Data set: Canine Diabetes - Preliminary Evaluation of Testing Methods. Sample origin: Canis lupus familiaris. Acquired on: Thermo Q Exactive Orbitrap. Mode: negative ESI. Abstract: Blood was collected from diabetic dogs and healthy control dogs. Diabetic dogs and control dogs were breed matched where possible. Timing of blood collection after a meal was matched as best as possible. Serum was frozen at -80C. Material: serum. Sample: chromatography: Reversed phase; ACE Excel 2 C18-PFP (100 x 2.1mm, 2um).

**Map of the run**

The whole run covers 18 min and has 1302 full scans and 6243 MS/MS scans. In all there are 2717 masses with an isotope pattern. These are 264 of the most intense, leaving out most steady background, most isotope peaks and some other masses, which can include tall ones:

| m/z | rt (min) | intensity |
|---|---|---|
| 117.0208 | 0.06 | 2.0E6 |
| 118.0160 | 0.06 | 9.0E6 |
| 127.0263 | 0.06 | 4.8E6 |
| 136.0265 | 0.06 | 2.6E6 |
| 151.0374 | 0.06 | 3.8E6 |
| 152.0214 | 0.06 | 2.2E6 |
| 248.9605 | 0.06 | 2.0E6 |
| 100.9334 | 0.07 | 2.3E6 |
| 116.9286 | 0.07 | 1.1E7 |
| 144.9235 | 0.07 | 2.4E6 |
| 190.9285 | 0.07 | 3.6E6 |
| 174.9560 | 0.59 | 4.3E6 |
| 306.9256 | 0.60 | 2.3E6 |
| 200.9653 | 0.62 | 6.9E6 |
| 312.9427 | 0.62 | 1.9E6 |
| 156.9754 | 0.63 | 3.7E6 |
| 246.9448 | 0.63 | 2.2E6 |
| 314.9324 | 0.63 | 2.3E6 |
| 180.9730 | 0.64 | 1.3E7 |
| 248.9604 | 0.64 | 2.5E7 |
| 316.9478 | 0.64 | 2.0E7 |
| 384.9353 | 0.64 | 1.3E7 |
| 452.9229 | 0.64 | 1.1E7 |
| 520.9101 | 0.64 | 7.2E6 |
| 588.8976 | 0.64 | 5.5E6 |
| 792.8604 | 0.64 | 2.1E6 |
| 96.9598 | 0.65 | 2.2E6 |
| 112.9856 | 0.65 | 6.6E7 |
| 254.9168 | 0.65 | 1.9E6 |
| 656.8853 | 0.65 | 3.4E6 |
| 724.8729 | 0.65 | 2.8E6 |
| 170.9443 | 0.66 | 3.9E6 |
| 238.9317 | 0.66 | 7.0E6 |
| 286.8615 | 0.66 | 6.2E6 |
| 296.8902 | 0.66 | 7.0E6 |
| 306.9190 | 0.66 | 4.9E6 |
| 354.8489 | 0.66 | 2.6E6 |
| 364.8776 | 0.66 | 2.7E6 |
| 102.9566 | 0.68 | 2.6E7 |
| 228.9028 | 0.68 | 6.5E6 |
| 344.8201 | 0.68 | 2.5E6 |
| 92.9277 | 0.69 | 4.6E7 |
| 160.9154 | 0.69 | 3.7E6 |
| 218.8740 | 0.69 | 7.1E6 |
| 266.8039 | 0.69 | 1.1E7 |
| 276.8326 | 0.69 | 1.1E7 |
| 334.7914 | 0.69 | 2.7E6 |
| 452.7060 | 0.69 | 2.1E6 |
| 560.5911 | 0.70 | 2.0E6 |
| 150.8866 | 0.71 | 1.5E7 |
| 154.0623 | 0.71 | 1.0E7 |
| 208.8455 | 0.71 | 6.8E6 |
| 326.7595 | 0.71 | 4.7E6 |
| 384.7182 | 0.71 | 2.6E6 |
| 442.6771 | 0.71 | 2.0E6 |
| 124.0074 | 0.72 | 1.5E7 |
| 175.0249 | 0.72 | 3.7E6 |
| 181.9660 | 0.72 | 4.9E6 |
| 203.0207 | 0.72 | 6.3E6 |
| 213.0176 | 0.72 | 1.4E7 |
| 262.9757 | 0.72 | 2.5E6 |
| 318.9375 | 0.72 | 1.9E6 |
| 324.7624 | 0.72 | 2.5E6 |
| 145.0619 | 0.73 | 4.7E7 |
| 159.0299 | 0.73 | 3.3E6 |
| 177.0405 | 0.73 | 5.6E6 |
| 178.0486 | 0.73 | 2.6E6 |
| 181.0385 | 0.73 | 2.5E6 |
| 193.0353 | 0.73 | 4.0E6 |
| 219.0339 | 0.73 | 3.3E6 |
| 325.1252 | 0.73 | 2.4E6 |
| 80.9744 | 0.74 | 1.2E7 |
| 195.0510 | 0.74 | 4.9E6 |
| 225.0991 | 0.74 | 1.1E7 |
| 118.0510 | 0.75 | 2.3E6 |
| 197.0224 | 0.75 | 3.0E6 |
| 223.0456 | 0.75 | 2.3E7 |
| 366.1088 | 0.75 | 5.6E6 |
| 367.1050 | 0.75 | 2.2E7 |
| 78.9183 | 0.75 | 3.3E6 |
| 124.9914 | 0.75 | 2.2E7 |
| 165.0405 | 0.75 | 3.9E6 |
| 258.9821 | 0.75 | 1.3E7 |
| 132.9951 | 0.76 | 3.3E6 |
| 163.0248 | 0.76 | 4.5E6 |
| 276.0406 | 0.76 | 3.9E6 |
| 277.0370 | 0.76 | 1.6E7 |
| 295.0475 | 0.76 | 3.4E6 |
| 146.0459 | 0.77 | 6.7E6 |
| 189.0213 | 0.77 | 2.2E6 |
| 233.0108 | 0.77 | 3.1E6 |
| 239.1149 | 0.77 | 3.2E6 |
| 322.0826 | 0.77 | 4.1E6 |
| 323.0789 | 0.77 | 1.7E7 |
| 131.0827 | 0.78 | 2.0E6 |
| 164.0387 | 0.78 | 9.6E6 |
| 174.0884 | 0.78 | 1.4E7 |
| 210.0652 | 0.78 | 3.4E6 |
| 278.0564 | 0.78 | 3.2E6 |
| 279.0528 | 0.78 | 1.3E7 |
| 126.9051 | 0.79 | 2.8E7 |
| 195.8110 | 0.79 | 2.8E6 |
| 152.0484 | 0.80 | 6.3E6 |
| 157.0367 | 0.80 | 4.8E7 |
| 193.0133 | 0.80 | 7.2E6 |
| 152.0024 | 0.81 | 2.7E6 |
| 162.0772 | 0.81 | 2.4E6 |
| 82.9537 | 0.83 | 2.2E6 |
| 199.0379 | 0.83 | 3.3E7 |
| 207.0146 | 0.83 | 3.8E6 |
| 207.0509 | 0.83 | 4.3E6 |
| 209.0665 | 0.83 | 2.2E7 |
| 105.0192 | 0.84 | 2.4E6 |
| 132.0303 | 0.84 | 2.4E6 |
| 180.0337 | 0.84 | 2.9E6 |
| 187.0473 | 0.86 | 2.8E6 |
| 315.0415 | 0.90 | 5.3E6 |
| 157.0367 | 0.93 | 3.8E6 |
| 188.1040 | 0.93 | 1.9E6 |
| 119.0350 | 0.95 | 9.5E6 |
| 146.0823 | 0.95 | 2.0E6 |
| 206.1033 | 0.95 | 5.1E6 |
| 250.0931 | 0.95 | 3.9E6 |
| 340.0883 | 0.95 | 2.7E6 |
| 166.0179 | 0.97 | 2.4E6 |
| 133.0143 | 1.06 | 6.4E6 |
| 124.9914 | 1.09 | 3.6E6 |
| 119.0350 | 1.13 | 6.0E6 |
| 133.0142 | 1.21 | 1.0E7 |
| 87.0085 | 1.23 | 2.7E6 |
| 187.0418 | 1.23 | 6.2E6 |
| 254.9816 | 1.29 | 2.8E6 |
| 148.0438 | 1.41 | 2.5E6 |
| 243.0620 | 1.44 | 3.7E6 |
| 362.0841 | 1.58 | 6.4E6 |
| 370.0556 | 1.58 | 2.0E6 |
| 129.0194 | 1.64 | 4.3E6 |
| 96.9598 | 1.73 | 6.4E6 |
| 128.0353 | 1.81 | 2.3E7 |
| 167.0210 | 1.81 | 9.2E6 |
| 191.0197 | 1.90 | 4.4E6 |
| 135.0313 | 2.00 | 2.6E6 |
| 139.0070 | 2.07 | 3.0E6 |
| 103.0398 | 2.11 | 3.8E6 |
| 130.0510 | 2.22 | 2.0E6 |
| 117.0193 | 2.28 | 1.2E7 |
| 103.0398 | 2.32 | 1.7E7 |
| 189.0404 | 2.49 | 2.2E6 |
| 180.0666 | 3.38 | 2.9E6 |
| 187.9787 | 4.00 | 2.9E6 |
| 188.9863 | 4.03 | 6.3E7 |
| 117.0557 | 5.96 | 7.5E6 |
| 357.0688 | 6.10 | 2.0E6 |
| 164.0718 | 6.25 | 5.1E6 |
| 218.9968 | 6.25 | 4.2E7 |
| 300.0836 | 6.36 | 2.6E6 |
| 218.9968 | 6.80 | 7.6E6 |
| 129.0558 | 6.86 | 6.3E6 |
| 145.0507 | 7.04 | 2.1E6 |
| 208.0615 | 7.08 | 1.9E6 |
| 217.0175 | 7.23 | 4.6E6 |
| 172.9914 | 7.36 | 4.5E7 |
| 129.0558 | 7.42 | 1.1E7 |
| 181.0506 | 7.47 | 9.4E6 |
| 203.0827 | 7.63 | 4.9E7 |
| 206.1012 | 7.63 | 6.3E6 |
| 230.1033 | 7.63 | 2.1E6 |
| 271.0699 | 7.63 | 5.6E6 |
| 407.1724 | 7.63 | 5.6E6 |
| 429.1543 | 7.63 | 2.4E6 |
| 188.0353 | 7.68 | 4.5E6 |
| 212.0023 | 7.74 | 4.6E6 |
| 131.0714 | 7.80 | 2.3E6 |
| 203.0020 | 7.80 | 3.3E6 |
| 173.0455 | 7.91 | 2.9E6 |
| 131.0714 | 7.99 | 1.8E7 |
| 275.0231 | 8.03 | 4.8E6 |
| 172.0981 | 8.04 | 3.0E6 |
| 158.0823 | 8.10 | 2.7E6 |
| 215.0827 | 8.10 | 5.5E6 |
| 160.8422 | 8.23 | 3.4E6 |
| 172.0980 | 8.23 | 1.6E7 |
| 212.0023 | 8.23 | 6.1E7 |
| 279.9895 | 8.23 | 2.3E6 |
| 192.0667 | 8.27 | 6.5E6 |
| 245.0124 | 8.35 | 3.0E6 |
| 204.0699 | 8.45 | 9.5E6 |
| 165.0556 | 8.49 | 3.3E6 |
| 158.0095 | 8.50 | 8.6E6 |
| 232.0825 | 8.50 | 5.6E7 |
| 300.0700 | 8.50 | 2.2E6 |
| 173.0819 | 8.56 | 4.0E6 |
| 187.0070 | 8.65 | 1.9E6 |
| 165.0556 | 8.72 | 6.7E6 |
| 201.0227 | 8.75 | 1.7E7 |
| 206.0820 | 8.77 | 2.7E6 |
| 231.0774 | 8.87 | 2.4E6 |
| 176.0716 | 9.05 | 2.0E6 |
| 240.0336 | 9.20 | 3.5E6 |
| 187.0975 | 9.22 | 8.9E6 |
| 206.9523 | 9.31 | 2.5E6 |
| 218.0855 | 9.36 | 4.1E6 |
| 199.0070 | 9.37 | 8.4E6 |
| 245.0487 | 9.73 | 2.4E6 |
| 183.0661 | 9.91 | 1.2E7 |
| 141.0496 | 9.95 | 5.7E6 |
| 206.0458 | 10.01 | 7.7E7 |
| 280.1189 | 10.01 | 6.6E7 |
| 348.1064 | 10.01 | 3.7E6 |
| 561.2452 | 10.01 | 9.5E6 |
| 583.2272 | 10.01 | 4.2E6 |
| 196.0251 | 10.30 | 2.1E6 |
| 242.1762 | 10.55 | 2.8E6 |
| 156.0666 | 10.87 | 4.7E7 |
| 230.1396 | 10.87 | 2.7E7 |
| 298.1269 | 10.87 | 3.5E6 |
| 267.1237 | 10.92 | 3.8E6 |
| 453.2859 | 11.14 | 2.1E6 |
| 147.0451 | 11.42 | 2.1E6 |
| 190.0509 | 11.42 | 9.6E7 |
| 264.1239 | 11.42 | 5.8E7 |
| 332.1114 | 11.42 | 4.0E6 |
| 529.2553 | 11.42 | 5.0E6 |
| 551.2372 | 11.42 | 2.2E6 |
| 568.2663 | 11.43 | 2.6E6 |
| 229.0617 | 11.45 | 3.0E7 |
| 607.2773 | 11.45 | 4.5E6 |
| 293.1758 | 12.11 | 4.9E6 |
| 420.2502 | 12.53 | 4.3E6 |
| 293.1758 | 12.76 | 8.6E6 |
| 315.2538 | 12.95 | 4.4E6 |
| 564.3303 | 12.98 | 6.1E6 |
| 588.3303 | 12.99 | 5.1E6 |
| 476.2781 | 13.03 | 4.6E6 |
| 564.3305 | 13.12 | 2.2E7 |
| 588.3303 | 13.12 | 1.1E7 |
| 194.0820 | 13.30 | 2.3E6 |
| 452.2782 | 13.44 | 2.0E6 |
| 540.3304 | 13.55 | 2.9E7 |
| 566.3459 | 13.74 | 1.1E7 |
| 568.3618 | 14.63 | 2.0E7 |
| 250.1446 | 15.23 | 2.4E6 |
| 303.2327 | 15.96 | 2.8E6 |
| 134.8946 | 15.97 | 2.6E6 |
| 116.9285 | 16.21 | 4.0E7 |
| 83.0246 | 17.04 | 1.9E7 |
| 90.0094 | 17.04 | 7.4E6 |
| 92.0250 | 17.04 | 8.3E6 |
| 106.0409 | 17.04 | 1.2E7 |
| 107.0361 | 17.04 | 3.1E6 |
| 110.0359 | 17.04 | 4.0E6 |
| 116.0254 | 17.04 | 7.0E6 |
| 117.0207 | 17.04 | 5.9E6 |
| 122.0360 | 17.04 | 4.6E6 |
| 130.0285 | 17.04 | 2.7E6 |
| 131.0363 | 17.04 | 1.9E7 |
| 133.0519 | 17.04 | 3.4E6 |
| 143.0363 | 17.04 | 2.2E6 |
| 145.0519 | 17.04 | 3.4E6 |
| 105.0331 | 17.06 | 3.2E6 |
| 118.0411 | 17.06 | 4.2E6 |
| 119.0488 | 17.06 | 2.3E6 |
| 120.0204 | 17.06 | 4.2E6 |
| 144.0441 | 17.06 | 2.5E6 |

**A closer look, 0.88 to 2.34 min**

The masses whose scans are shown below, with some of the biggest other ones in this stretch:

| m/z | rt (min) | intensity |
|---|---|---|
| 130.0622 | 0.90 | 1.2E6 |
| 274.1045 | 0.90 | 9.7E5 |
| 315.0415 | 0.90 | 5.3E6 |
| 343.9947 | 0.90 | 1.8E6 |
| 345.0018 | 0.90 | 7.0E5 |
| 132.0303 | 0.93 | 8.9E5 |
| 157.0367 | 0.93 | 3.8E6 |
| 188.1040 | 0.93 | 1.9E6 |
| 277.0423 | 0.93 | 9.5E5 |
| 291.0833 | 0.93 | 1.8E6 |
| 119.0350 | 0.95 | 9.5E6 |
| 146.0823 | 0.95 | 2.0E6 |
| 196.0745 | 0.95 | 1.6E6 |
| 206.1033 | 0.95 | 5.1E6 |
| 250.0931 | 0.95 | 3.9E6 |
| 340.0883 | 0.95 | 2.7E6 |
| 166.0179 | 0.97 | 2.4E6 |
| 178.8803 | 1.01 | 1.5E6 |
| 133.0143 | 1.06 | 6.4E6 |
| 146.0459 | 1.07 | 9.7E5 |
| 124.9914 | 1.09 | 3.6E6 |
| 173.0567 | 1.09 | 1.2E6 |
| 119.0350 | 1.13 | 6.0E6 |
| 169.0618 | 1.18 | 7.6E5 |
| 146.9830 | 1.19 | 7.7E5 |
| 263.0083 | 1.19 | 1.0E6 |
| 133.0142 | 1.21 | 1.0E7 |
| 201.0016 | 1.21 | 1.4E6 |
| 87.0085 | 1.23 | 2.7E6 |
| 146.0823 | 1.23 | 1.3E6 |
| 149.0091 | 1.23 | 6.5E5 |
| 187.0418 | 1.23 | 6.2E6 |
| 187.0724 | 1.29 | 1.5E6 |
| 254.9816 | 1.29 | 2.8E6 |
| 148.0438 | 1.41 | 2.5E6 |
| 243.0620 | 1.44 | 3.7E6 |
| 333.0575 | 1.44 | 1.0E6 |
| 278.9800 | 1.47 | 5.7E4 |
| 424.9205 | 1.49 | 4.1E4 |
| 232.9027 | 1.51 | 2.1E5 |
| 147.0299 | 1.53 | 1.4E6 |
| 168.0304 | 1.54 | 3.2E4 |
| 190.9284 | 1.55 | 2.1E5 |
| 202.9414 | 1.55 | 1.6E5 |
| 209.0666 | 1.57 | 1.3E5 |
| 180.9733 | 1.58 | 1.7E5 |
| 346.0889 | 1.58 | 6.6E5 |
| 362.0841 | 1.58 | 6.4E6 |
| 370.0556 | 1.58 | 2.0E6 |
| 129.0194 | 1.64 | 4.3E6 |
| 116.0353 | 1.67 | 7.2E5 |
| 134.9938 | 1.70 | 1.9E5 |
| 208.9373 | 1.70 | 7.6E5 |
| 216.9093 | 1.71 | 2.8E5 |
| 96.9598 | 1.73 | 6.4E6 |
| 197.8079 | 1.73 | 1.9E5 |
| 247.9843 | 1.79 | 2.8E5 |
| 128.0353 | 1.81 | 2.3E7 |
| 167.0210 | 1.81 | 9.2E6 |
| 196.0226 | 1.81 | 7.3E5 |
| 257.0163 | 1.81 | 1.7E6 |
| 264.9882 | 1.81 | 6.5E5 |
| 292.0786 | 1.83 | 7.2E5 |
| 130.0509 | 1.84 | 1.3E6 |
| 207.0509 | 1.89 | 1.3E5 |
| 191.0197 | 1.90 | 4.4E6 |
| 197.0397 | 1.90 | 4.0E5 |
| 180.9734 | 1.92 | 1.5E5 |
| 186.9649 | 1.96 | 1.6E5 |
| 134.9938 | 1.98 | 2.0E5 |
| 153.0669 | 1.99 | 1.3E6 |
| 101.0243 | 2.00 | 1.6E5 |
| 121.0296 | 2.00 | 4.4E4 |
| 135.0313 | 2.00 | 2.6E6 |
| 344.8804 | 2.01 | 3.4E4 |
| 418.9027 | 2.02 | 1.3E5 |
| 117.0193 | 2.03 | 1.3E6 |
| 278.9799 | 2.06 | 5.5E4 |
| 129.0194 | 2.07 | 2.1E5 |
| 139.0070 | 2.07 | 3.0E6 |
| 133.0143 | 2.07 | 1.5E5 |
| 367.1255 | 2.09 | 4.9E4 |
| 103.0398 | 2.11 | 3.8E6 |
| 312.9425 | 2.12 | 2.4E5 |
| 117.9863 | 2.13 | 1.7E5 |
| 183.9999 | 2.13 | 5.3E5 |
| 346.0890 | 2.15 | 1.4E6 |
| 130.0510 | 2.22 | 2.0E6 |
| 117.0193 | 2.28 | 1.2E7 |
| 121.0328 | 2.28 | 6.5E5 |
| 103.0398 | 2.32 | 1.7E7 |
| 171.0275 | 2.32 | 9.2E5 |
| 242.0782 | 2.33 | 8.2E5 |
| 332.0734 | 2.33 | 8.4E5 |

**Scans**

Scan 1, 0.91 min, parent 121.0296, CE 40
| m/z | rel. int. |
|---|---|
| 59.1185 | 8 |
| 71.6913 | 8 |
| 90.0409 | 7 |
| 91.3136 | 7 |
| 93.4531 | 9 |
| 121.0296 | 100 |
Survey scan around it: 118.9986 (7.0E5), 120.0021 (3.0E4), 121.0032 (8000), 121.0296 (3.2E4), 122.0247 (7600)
Ion formula probably C7H5O2-. Possibly formed in the source.

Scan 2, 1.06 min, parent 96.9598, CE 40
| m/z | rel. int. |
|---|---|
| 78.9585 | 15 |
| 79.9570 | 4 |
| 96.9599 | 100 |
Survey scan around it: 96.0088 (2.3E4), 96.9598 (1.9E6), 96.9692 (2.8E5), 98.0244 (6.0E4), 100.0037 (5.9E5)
Ion formula HO4S-; adduct and structure open. Possibly formed in the source.

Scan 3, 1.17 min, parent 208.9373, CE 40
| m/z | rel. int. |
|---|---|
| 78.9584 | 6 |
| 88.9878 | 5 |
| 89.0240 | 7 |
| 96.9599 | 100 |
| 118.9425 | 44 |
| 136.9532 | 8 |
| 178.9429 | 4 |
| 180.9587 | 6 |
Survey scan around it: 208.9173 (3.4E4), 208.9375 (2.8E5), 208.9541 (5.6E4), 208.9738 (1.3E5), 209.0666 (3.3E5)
Reads as inorganic or metal-containing ion. The spectrum may be mixed.

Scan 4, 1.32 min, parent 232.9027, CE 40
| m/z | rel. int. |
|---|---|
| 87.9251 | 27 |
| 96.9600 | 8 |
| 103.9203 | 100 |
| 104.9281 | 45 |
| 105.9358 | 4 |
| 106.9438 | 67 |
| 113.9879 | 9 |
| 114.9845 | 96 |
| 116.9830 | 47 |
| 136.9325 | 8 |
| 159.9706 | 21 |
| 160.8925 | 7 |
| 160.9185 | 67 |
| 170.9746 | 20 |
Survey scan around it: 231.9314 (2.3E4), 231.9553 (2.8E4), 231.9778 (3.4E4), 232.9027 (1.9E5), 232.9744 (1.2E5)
Reads as inorganic or metal-containing ion.

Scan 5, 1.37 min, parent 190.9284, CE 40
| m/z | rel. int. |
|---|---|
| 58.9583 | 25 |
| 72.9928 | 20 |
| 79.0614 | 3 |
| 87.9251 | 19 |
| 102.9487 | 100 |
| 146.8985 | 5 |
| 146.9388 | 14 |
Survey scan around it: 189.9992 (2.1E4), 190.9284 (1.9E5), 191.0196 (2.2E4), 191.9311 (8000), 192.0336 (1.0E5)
Reads as inorganic or metal-containing ion.

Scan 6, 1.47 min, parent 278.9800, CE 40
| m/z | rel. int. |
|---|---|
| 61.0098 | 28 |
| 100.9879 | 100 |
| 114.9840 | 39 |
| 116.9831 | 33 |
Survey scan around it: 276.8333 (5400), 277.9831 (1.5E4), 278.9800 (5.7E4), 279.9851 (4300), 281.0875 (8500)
Reads as inorganic or metal-containing ion.

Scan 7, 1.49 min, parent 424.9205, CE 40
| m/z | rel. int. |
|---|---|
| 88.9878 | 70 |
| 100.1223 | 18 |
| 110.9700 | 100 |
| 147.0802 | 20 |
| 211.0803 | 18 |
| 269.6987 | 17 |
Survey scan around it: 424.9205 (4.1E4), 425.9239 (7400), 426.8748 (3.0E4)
Reads as inorganic or metal-containing ion.

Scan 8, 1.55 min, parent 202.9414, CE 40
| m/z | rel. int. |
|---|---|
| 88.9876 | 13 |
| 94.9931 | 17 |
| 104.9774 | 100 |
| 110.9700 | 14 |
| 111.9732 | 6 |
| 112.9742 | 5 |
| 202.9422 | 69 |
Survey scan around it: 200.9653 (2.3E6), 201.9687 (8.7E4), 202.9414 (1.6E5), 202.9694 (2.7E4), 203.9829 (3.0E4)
Reads as inorganic or metal-containing ion.

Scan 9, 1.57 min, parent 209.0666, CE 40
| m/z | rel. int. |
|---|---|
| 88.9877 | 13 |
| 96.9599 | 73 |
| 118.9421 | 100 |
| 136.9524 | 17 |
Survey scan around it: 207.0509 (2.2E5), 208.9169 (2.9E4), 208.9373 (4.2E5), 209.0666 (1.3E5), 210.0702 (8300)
Ion formula C7H13O7-; adduct and structure open. Some main peaks are unassigned, so the spectrum may be mixed. The spectrum may be mixed.

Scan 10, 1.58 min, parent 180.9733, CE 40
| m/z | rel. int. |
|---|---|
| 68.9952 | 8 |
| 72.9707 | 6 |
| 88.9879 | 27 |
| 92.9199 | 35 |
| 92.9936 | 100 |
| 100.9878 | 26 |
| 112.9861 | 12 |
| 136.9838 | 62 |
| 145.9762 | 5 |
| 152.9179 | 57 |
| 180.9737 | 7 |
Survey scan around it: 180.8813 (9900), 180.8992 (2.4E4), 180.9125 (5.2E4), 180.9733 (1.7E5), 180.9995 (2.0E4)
Reads as inorganic or metal-containing ion.

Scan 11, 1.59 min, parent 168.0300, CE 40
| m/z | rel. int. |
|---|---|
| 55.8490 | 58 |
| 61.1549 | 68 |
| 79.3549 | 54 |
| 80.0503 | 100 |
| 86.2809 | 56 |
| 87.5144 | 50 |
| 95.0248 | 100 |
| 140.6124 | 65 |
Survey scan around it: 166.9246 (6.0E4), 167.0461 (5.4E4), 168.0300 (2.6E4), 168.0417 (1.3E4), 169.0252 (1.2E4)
Ion formula C7H6NO4-; adduct and structure open. This scan alone may not settle the call. Some main peaks are unassigned, so the spectrum may be mixed.

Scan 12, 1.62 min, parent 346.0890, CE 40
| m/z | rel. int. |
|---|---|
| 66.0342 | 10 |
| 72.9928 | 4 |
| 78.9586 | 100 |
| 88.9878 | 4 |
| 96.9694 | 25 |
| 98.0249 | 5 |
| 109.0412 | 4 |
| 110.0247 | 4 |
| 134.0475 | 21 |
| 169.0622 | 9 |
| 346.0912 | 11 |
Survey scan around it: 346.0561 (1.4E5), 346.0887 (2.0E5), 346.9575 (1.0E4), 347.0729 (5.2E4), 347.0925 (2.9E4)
No annotation.

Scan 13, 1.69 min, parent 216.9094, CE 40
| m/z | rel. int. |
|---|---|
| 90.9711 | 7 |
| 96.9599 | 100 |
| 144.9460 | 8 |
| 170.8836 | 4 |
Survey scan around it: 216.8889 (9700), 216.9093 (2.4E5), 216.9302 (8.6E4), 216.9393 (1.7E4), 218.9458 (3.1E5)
Reads as inorganic or metal-containing ion.

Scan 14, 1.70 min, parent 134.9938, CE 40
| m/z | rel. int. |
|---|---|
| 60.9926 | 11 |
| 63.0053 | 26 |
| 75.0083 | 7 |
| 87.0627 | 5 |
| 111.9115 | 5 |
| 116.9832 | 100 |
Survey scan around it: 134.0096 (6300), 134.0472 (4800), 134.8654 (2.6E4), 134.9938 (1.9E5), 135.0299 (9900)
Ion formula probably C3H3O6-.
Annotated peaks:
116.9832 = C3HO5- (H2O lost)
60.9926 = CHO3- (C2H2O3 lost)

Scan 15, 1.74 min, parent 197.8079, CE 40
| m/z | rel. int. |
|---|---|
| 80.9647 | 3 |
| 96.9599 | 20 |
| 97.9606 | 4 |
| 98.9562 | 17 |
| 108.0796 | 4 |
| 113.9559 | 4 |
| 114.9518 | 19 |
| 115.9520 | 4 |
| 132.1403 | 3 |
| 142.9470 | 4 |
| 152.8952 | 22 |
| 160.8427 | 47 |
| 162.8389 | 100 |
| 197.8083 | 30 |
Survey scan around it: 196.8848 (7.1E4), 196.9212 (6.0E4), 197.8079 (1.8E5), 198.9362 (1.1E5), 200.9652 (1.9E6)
Reads as inorganic or metal-containing ion.

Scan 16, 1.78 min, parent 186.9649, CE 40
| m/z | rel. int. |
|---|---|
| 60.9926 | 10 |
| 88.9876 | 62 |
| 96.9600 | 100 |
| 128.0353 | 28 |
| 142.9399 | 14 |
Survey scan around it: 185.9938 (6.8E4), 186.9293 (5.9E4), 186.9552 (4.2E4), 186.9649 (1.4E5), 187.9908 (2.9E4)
Precursor loses H3PO4 to 88.9876.

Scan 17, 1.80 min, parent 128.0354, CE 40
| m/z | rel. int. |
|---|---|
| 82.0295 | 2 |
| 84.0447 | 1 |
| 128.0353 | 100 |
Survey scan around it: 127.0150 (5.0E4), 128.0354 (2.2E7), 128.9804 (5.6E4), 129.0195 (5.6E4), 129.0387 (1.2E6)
Ion formula C5H6NO3-; adduct and structure open. Class: Carboxylic acids and derivatives.
Annotated peaks:
128.0353 = C5H6NO3- precursor
84.0447 = C4H6NO- (CO2 lost)
82.0295 = C4H4NO- (CH2O2 lost)

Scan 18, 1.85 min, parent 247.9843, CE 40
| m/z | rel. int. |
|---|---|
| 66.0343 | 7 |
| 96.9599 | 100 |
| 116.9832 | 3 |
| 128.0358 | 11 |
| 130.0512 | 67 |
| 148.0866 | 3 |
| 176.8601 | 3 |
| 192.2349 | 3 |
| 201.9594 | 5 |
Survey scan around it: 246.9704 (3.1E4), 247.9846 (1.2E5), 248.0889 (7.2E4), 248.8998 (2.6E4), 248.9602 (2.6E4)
Reads as inorganic or metal-containing ion.

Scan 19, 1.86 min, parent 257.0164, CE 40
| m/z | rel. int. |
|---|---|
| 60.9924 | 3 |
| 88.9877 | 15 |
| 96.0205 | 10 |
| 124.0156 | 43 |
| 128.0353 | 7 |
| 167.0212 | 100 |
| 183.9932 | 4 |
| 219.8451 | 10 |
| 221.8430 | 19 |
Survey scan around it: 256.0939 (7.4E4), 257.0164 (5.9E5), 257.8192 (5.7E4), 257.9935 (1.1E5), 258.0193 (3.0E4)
Ion formula probably C7H5N4O7-.
Annotated peaks:
167.0212 = C5H3N4O3- (C2H2O4 lost)
124.0156 = C4H2N3O2-
96.0205 = C3H2N3O-
88.9877 = C2HO4-

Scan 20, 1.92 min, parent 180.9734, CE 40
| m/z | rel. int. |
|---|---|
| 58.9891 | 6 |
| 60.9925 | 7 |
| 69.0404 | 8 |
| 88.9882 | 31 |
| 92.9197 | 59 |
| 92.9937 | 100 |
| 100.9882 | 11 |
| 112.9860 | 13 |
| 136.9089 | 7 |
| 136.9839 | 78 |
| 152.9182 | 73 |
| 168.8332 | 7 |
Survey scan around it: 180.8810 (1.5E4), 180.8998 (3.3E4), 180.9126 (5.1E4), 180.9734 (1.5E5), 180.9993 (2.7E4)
Reads as inorganic or metal-containing ion.

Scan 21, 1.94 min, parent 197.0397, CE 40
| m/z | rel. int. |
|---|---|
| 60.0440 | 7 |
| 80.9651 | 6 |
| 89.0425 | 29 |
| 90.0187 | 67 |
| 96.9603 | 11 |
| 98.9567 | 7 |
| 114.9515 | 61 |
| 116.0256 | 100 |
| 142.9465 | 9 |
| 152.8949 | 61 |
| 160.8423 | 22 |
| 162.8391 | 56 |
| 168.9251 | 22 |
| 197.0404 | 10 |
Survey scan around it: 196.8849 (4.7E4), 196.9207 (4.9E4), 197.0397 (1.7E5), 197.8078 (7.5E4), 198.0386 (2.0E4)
Reads as inorganic or metal-containing ion. The spectrum may be mixed.

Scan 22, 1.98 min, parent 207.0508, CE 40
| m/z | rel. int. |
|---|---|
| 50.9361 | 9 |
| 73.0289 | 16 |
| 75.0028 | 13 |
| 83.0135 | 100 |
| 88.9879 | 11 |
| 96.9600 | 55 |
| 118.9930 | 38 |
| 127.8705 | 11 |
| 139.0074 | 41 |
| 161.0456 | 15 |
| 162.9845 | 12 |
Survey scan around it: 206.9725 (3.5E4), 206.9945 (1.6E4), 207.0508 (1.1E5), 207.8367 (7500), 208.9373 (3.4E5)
Ion formula C7H11O7-; adduct and structure open. This scan alone may not settle the call. Some main peaks are unassigned, so the spectrum may be mixed.

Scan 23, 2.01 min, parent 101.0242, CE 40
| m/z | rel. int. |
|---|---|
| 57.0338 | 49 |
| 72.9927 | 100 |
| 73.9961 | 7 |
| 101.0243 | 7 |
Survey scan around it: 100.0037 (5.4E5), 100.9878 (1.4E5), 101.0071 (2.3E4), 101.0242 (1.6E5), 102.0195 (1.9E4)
Ion formula probably C4H5O3-. The spectrum may be mixed.
Annotated peaks:
101.0243 = C4H5O3- precursor
72.9927 = C2HO3- (C2H4 lost)
57.0338 = C3H5O- (CO2 lost)

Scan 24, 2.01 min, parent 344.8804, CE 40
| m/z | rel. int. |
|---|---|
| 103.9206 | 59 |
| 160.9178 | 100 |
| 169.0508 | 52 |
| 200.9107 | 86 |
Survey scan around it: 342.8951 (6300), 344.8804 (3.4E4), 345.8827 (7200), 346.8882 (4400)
Reads as inorganic or metal-containing ion.

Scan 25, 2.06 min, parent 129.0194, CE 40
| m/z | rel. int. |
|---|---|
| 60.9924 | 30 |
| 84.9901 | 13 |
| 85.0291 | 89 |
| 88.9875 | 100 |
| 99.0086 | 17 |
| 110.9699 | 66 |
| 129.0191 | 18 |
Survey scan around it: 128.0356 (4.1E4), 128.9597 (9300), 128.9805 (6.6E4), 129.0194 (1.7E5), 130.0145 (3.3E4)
Ion formula C5H5O4-; adduct and structure open.
Annotated peaks:
129.0191 = C5H5O4- precursor
99.0086 = C4H3O3- (CH2O lost)
88.9875 = C2HO4- (C3H4 lost)
85.0291 = C4H5O2- (CO2 lost)
60.9924 = CHO3- (C4H4O lost)

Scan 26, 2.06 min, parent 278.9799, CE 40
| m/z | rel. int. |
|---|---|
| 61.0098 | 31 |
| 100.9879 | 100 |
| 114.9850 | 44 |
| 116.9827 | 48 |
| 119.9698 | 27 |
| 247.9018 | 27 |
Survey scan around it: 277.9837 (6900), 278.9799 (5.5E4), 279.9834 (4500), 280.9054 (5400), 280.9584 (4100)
Reads as inorganic or metal-containing ion.

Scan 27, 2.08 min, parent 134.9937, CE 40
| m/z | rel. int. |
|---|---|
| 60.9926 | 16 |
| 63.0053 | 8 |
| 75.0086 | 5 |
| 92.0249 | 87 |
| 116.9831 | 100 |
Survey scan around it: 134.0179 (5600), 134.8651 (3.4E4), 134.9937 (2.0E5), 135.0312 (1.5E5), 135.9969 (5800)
Ion formula C3H3O6-; adduct and structure open. This ion alone may not settle the call.
Annotated peaks:
116.9831 = C3HO5- (H2O lost)
60.9926 = CHO3- (C2H2O3 lost)

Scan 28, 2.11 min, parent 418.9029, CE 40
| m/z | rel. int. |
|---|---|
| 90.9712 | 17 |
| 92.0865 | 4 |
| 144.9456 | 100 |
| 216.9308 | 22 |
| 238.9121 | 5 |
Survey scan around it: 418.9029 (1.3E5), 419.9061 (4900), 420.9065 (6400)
Reads as inorganic or metal-containing ion.

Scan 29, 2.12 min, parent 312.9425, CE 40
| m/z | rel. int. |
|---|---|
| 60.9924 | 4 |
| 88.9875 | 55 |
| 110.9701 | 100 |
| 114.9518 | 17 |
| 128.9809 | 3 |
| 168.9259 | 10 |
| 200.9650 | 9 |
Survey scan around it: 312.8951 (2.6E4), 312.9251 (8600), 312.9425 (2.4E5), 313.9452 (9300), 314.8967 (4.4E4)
Reads as inorganic or metal-containing ion.

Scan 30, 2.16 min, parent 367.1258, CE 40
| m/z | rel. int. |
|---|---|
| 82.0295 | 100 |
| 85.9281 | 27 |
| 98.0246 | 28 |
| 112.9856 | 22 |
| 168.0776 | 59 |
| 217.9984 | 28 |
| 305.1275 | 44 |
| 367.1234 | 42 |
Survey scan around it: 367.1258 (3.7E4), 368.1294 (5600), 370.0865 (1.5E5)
No annotation.

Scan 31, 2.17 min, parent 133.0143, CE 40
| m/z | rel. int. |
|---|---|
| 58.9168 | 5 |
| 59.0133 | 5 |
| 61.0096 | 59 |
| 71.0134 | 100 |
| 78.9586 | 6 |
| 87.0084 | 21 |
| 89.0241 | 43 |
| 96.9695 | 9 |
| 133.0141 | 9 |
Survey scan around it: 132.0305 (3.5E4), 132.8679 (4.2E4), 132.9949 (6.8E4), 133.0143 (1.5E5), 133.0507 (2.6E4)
Ion formula C4H5O5-; adduct and structure open.
Annotated peaks:
133.0141 = C4H5O5- precursor
89.0241 = C3H5O3- (CO2 lost)
87.0084 = C3H3O3- (CH2O2 lost)
71.0134 = C3H3O2- (CH2O3 lost)
59.0133 = C2H3O2- (C2H2O3 lost)

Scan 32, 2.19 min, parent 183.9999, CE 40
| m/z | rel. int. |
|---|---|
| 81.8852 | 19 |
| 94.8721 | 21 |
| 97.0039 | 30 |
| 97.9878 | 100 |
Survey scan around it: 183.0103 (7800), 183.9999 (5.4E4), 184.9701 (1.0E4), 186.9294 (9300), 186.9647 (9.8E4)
Ion formula probably C5H2N3O5-.
Annotated peaks:
97.9878 = C3NO3- (C2H2N2O2 lost)
97.0039 = C3HN2O2- (C2HNO3 lost)

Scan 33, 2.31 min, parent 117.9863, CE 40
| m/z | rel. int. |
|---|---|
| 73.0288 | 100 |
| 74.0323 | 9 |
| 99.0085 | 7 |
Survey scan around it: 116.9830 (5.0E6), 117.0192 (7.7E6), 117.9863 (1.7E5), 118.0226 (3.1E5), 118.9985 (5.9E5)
Ion formula probably C3HO5-. What was isolated is the M+1 isotope of that ion. The spectrum may be mixed.

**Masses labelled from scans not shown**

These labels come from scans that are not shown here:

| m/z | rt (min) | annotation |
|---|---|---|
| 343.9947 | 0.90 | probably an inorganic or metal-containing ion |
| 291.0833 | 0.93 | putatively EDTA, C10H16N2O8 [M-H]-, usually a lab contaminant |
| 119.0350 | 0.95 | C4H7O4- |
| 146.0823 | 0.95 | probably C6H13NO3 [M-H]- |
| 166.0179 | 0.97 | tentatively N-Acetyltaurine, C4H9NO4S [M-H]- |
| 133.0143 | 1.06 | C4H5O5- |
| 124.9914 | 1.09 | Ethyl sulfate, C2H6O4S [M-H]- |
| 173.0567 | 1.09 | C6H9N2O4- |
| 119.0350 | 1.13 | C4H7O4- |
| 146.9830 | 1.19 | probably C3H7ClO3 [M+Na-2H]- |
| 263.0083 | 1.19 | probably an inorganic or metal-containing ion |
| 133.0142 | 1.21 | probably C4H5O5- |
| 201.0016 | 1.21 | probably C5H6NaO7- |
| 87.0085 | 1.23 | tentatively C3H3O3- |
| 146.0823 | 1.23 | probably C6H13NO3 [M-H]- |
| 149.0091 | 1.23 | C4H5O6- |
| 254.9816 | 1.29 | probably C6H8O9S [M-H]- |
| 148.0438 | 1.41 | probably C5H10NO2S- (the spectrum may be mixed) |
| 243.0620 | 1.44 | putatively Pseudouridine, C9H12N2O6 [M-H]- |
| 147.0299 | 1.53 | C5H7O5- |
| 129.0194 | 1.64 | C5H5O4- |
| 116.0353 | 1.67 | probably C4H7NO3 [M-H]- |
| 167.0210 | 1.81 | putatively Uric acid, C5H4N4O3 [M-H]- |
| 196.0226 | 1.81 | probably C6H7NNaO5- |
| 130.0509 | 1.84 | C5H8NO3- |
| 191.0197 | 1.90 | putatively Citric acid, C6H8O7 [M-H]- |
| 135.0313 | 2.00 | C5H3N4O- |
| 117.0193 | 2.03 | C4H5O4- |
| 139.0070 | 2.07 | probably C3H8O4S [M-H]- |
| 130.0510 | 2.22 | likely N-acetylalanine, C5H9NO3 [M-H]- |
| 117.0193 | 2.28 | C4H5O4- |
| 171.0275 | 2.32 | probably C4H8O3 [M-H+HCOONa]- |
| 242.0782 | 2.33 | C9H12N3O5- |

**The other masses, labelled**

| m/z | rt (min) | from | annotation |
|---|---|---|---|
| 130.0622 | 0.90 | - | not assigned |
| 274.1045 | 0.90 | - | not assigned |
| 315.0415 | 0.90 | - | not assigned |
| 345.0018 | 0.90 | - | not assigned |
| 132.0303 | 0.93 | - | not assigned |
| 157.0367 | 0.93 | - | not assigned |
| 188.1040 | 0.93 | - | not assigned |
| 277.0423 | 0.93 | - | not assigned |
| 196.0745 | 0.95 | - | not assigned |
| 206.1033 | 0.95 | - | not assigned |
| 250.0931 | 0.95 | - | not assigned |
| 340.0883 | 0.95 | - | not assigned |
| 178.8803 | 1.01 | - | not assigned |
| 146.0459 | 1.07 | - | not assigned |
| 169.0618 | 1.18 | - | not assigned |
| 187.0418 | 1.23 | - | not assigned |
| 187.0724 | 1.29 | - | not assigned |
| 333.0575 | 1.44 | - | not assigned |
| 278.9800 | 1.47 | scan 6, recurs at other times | probably an inorganic or metal-containing ion (perhaps background, or a peak's tail) |
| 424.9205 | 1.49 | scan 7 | probably an inorganic or metal-containing ion |
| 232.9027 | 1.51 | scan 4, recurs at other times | probably an inorganic or metal-containing ion (perhaps background, or a peak's tail) |
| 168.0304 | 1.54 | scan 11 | probably C7H6NO4- (the spectrum may be mixed) |
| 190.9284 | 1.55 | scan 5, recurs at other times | probably an inorganic or metal-containing ion (perhaps background, or a peak's tail) |
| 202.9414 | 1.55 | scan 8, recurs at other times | probably an inorganic or metal-containing ion (perhaps background, or a peak's tail) |
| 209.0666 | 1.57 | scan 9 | probably C7H13O7- (the spectrum may be mixed) |
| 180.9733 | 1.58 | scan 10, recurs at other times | probably an inorganic or metal-containing ion (perhaps background, or a peak's tail) |
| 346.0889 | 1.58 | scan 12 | not assigned |
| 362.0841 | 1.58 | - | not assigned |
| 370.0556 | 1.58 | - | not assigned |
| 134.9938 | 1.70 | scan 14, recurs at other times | tentatively C3H3O6- (perhaps background, or a peak's tail) |
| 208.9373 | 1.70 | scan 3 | probably an inorganic or metal-containing ion |
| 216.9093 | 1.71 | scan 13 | probably an inorganic or metal-containing ion |
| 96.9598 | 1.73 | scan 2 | probably HO4S- |
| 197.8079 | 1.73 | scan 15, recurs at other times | probably an inorganic or metal-containing ion (perhaps background, or a peak's tail) |
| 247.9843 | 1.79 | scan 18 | probably an inorganic or metal-containing ion |
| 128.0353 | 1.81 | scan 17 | C5H6NO3- |
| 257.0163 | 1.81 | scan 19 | tentatively C7H5N4O7- |
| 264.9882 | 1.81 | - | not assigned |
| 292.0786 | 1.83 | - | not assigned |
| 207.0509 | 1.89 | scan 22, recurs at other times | probably C7H11O7- (the spectrum may be mixed) (perhaps background, or a peak's tail) |
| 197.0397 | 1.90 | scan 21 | probably an inorganic or metal-containing ion |
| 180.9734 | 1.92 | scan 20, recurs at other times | probably an inorganic or metal-containing ion (perhaps background, or a peak's tail) |
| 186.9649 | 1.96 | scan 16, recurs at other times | not assigned (perhaps background, or a peak's tail) |
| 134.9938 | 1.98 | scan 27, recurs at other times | probably C3H3O6- (perhaps background, or a peak's tail) |
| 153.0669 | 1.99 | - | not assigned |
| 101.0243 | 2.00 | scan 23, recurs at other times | tentatively C4H5O3- (the spectrum may be mixed) (perhaps background, or a peak's tail) |
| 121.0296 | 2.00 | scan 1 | tentatively C7H5O2- |
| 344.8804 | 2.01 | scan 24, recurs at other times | probably an inorganic or metal-containing ion (perhaps background, or a peak's tail) |
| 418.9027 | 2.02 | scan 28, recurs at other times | probably an inorganic or metal-containing ion (perhaps background, or a peak's tail) |
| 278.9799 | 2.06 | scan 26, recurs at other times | probably an inorganic or metal-containing ion (perhaps background, or a peak's tail) |
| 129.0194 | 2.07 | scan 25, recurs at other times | C5H5O4- (perhaps background, or a peak's tail) |
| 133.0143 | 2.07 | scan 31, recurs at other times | C4H5O5- (perhaps background, or a peak's tail) |
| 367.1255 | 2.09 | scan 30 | not assigned |
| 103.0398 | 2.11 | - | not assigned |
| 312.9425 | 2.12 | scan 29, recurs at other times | probably an inorganic or metal-containing ion (perhaps background, or a peak's tail) |
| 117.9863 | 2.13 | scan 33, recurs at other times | perhaps an isotope peak of C3HO5- (perhaps background, or a peak's tail) |
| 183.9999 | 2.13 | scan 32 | tentatively C5H2N3O5- |
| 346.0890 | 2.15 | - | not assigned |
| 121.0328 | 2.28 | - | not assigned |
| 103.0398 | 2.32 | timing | probably [M-H]- of the molecule that gives 171.0275 (C4H8O3) |
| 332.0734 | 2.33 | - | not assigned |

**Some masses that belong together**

- At 2.32 min, 2 masses probably come from one molecule, C4H8O3: 171.0275 [M-H+HCOONa]- and 103.0398 [M-H]-.